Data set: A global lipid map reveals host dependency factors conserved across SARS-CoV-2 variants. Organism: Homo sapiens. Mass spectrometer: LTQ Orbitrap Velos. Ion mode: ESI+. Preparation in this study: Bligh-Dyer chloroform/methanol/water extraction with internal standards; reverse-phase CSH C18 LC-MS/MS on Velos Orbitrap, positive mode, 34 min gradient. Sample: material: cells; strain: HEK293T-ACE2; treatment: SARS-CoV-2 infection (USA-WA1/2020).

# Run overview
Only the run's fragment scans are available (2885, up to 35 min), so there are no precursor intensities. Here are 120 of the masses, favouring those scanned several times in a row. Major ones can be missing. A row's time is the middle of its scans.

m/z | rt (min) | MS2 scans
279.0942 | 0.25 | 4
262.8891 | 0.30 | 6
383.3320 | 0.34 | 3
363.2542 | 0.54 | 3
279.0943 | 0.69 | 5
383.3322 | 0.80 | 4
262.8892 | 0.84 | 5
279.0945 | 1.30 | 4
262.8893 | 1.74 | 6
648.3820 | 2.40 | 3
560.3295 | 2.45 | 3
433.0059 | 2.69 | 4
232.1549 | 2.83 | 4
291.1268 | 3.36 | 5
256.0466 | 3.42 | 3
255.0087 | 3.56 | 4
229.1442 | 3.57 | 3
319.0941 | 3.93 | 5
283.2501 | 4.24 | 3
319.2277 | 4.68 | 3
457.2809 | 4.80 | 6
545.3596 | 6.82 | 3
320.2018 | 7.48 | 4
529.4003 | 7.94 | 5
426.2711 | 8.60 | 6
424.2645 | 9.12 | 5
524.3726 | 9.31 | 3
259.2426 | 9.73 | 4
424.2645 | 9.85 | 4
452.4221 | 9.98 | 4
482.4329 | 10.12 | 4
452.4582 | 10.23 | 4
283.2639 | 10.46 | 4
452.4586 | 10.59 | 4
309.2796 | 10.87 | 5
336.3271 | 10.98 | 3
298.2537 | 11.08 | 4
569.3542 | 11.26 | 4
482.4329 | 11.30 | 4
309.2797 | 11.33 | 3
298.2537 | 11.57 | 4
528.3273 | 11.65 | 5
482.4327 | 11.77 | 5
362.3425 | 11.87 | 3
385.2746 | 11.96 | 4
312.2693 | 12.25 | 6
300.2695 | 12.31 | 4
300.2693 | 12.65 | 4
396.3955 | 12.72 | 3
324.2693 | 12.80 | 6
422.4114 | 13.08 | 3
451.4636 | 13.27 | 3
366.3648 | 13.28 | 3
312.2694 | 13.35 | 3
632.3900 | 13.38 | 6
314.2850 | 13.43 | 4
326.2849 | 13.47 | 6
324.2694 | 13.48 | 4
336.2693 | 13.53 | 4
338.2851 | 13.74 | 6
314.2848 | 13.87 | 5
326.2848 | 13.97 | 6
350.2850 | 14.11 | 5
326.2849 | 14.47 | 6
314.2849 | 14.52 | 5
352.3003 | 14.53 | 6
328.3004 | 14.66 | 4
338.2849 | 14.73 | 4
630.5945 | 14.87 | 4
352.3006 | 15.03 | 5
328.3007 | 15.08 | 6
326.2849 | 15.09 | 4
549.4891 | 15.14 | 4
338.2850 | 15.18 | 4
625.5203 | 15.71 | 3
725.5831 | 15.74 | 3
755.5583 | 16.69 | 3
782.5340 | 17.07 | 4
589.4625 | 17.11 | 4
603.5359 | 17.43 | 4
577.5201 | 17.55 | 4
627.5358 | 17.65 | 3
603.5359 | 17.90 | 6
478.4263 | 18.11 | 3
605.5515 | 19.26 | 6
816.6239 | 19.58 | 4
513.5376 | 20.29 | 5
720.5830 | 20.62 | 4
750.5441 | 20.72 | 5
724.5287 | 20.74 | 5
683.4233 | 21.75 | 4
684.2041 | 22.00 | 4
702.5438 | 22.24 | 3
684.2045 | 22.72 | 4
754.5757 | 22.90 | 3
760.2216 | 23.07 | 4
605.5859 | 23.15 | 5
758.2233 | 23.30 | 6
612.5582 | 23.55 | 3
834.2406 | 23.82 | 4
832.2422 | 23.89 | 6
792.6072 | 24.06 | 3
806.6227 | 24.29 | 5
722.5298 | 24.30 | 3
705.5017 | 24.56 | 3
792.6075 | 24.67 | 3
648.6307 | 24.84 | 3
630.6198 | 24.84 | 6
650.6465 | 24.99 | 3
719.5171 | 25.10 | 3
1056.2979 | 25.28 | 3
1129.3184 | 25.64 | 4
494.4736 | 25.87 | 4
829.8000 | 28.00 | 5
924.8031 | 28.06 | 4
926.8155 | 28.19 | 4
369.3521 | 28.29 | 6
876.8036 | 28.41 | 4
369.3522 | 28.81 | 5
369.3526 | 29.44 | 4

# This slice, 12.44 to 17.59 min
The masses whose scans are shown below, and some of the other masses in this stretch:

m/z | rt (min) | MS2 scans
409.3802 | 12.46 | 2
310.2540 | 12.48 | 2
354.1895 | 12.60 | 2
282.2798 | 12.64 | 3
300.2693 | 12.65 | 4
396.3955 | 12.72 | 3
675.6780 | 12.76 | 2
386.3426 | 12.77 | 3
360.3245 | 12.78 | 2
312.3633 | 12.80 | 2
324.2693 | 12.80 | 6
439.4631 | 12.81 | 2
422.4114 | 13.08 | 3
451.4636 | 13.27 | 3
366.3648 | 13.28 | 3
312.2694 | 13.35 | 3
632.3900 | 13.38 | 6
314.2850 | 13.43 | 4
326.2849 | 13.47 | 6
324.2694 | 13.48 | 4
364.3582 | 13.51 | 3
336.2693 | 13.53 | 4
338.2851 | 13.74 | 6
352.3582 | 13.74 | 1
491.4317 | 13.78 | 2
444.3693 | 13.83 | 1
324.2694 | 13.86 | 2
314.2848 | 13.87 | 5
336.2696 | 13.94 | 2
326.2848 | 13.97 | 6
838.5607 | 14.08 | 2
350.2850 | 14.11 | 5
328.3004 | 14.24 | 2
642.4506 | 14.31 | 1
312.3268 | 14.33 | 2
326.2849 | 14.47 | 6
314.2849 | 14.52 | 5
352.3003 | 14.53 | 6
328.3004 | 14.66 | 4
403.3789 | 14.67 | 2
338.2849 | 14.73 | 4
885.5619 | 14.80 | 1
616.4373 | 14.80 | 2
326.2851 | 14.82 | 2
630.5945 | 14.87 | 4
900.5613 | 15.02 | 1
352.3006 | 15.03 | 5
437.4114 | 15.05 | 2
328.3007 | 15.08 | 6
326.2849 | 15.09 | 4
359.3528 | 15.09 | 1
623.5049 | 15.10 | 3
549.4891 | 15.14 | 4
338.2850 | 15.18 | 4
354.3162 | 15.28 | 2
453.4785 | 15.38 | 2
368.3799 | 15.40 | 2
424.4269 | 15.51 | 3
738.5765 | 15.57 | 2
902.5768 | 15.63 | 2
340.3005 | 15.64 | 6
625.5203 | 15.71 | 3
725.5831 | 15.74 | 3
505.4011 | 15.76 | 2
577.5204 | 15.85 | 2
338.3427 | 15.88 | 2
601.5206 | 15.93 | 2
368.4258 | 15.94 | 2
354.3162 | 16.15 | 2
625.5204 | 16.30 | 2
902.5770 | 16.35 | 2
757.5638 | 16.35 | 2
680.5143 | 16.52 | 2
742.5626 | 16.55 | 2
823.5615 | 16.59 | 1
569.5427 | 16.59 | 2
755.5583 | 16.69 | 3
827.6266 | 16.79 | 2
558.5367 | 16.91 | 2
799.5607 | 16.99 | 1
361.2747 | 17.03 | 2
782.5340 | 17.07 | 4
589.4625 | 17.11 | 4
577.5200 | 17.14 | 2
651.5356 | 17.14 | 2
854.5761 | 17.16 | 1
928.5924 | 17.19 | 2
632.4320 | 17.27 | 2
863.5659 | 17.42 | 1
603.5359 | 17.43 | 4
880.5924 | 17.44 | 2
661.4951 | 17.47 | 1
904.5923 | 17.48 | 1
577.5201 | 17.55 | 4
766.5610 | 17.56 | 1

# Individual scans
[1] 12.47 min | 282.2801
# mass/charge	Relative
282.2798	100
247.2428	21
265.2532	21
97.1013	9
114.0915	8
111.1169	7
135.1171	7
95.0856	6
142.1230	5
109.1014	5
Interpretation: [M+H]+ of FA 18:1 amide, C18H35NO; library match, given at the level the spectrum supports. The chain is known only by its carbons and double bonds.

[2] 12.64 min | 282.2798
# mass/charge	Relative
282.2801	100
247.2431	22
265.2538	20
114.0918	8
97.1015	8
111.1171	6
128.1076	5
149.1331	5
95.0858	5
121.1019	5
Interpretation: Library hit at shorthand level: FA 18:1 amide | C18H35NO | [M+H]+.

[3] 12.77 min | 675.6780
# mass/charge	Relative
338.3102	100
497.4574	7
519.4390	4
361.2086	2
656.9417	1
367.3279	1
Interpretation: Best ion formula, uncertain: C44H87N2O2+. This ion alone may not settle the call. Some main peaks are unassigned, so the spectrum may be mixed.

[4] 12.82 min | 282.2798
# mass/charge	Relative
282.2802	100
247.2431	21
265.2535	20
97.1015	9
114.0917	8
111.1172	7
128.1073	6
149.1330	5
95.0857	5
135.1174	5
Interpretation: FA 18:1 amide, C18H35NO, [M+H]+ (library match). Double-bond position and branching are not determined.

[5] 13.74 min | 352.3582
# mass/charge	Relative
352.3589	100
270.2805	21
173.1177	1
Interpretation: The ion is C23H46NO+. Estimated probability 0.96.

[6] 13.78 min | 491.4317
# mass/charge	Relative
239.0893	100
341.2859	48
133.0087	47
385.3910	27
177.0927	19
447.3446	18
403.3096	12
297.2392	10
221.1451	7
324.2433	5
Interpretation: The ion is C28H59O6+. A better scan would help confirm this.

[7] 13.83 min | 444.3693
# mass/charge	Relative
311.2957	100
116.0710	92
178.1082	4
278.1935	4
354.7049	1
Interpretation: The ion is C25H50NO5+. Estimated probability 0.98.

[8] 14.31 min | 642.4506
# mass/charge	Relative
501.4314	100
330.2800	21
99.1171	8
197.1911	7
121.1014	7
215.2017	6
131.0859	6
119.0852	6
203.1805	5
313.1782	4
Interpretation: Ion C35H65NO7P+, likely [M+H]+ of C35H64NO7P; structure open. Estimated probability 0.96. Likely class: Glycerophospholipids.

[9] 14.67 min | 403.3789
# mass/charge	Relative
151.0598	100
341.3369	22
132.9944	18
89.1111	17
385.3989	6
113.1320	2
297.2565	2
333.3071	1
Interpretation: The ion is C24H51O4+. A better scan would help confirm this. Some main peaks are unassigned, so the spectrum may be mixed.

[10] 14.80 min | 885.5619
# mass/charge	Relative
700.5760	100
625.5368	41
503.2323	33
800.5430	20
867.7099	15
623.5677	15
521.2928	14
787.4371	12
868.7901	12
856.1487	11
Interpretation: Best ion formula, uncertain: C46H82N2O12P+. Estimated probability 0.55.

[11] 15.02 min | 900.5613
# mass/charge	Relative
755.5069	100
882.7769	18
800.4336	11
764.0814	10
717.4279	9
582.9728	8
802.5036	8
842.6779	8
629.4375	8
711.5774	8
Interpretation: Best ion formula, uncertain: C47H83NO13P+. This ion alone may not settle the call. Estimated probability 0.69.

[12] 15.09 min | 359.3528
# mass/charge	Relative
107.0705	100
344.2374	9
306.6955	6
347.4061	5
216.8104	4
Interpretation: Low-mass fragments fit 107.0705 C4H11O3+. Formula candidates: C22H47O3+, score 0.33.

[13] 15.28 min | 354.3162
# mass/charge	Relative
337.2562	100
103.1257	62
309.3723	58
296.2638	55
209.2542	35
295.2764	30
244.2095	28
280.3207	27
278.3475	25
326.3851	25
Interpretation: Unassigned.

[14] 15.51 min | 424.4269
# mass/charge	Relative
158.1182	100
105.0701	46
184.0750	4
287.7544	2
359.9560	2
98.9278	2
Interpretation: Low-mass fragments fit 158.1182 C8H16NO2+, 105.0701 C8H9+.

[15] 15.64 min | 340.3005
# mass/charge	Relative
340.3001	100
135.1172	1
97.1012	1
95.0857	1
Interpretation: Best ion formula, uncertain: C24H38N+. Estimated probability 0.76.

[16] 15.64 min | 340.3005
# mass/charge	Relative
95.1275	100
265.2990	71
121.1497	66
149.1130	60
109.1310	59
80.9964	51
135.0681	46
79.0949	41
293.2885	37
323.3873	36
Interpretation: Best ion formula, uncertain: C24H38N+. A better scan would help confirm this.

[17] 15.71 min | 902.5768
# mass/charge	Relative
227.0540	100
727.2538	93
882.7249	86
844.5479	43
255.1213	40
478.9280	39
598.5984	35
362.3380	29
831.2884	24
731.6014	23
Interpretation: Best ion formula, uncertain: C47H85NO13P+. A better scan would help confirm this. Some main peaks are unassigned, so the spectrum may be mixed.

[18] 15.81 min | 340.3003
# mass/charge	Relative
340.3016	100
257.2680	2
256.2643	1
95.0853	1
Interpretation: Best ion formula, uncertain: C24H38N+. A better scan would help confirm this.

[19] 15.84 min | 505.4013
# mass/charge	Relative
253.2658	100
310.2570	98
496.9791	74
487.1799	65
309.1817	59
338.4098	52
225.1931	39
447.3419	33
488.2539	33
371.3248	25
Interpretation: Best ion formula, uncertain: C30H53N2O4+. A better scan would help confirm this. Some main peaks are unassigned, so the spectrum may be mixed.

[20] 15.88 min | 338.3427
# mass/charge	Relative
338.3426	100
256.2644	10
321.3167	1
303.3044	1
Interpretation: Ion C22H44NO+, likely [M+H]+ of C22H43NO; structure open. Estimated probability 0.75.
Chance of each structure for C22H43NO [M+H]+: N-cyclohexylhexadecanamide, CCCCCCCCCCCCCCCC(=O)NC1CCCCC1 0.11; other 0.89

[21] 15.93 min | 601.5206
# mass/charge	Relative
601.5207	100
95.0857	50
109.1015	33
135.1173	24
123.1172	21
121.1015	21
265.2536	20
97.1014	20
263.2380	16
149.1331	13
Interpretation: Ion C39H69O4+, likely [M+H-H2O]+ of C39H70O5; structure open. Estimated probability 0.84.

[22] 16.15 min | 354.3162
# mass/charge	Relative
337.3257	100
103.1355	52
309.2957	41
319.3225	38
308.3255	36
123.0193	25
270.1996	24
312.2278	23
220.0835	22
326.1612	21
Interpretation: Mass differences fit CH3NO to 309.2957. Low-mass fragments fit 123.0193 C5H3N2O2+.

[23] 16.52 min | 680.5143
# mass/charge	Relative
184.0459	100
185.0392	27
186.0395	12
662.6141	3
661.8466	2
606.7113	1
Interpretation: Best ion formula, uncertain: C36H73NO8P+. The selected precursor is its M+2 isotope peak.

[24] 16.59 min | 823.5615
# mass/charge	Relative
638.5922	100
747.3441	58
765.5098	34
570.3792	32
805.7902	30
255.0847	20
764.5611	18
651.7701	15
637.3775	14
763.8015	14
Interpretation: Best ion formula, uncertain: C45H80N2O9P+.

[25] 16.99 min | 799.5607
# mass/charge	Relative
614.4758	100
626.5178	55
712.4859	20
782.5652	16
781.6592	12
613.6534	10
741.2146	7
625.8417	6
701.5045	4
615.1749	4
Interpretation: Best ion formula, uncertain: C43H80N2O9P+.

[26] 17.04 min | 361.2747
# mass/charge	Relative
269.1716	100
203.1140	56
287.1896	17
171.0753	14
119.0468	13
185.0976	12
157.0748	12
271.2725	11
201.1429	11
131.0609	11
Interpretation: The ion is C23H37O3+. A better scan would help confirm this. Some main peaks are unassigned, so the spectrum may be mixed.

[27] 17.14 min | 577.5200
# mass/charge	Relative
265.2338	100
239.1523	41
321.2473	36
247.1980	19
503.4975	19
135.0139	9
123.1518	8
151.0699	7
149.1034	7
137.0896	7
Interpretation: Best ion formula, uncertain: C37H69O4+. A better scan would help confirm this. Some main peaks are unassigned, so the spectrum may be mixed.

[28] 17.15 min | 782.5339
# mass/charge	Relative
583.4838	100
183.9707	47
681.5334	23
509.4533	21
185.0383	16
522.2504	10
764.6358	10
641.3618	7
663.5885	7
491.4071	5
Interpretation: Best ion formula, uncertain: C43H77NO9P+.

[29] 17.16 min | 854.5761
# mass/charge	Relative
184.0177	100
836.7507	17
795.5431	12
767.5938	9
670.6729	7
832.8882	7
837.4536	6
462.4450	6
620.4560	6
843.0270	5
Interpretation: Best ion formula, uncertain: C43H85NO13P+. A better scan would help confirm this. Some main peaks are unassigned, so the spectrum may be mixed.

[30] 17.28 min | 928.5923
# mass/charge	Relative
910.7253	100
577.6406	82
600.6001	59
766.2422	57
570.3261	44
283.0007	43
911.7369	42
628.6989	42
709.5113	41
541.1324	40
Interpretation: Best ion formula, uncertain: C49H87NO13P+.

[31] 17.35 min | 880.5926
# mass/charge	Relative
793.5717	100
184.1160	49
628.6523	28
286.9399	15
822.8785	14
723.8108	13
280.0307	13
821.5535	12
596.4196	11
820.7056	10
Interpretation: Best ion formula, uncertain: C45H87NO13P+. A better scan would help confirm this.

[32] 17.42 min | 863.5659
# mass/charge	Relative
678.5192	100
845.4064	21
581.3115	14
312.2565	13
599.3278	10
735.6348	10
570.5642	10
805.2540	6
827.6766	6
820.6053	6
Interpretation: Best ion formula, uncertain: C45H84O13P+. This ion alone may not settle the call. Estimated probability 0.59.

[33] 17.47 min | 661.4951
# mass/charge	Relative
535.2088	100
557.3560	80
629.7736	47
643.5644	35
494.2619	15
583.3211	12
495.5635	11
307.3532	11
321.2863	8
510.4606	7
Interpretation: Best ion formula, uncertain: C42H65N2O4+. This ion alone may not settle the call.

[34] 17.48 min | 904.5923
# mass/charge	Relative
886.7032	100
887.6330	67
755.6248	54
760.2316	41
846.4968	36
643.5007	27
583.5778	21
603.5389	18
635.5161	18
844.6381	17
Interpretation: Best ion formula, uncertain: C47H87NO13P+.

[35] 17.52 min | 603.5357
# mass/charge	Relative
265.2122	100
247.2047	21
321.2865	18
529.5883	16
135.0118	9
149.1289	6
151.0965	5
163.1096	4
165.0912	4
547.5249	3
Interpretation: Best ion formula, uncertain: C39H71O4+. A better scan would help confirm this. Some main peaks are unassigned, so the spectrum may be mixed.

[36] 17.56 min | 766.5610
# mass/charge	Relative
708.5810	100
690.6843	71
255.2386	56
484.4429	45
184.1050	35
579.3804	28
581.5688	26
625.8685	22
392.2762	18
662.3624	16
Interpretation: Best ion formula, uncertain: C40H81NO10P+. Some main peaks are unassigned, so the spectrum may be mixed.

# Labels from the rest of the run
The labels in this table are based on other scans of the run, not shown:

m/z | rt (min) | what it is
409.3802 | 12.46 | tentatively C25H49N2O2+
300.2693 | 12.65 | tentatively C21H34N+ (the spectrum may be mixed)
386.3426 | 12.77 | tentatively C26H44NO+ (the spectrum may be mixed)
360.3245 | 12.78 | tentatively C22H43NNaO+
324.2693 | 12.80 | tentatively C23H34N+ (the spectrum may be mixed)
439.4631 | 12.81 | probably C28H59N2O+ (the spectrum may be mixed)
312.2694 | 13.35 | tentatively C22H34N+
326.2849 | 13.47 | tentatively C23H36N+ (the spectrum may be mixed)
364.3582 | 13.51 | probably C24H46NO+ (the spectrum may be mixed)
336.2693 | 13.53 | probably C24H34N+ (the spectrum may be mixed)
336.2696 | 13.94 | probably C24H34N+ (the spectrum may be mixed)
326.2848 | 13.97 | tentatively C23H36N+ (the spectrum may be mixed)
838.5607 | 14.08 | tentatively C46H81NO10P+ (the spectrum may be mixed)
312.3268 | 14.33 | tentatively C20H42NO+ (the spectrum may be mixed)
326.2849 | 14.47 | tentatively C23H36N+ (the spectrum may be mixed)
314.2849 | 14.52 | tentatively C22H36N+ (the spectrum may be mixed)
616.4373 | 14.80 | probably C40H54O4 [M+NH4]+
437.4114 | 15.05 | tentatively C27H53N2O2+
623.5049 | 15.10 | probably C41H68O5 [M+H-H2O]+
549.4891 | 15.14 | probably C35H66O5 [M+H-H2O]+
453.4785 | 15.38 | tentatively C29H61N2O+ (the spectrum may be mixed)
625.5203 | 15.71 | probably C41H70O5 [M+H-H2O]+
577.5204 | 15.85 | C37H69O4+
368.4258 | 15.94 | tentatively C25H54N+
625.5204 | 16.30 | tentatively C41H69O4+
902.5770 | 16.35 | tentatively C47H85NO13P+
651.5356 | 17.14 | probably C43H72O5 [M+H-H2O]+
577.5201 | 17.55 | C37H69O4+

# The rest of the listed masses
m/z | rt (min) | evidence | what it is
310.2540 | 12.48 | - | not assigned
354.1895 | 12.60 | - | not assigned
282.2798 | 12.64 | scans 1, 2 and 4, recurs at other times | putatively FA 18:1 amide, C18H35NO [M+H]+, usually a lab contaminant (perhaps background, or a peak's tail)
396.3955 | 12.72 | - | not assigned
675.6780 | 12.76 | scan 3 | tentatively C44H87N2O2+ (the spectrum may be mixed)
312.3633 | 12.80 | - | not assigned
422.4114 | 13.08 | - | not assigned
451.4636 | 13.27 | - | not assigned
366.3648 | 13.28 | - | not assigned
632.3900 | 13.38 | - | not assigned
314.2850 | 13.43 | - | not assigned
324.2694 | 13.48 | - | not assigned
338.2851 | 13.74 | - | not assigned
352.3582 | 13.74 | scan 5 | C23H46NO+
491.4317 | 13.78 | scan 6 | probably C28H59O6+
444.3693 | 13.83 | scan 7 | C25H50NO5+
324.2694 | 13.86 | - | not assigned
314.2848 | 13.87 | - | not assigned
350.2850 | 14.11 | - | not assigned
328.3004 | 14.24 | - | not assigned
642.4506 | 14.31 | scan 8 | probably C35H64NO7P [M+H]+
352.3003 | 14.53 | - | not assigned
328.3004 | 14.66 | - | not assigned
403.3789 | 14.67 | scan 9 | probably C24H51O4+ (the spectrum may be mixed)
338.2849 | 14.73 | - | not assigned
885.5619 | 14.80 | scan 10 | tentatively C46H82N2O12P+
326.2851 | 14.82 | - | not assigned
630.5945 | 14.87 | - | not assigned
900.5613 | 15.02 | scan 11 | tentatively C47H83NO13P+
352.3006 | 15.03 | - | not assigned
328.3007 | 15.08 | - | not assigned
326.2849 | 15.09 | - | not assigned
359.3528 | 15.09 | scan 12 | not assigned
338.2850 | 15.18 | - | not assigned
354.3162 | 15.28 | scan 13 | not assigned
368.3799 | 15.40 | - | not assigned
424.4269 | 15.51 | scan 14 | not assigned
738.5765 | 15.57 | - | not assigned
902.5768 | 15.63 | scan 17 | tentatively C47H85NO13P+ (the spectrum may be mixed)
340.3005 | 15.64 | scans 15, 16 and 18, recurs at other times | tentatively C24H38N+ (perhaps background, or a peak's tail)
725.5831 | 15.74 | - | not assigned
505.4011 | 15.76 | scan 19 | tentatively C30H53N2O4+ (the spectrum may be mixed)
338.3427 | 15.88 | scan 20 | probably C22H43NO [M+H]+
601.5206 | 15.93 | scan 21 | probably C39H70O5 [M+H-H2O]+
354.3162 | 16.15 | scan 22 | not assigned
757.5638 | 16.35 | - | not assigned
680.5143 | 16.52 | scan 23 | perhaps an isotope peak of C36H73NO8P+
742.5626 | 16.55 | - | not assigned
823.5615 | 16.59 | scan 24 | tentatively C45H80N2O9P+
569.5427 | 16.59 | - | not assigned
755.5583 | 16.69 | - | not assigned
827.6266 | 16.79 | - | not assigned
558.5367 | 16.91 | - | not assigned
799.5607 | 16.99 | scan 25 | tentatively C43H80N2O9P+
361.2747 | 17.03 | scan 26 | probably C23H37O3+ (the spectrum may be mixed)
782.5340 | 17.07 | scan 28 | tentatively C43H77NO9P+
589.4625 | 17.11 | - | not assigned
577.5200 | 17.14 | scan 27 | tentatively C37H69O4+ (the spectrum may be mixed)
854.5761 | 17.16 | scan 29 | tentatively C43H85NO13P+ (the spectrum may be mixed)
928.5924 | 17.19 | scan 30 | tentatively C49H87NO13P+
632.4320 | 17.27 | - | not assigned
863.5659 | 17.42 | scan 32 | tentatively C45H84O13P+
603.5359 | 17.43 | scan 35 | tentatively C39H71O4+ (the spectrum may be mixed)
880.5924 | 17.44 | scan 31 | tentatively C45H87NO13P+
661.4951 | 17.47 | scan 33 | tentatively C42H65N2O4+
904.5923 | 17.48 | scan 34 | tentatively C47H87NO13P+
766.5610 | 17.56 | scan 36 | tentatively C40H81NO10P+ (the spectrum may be mixed)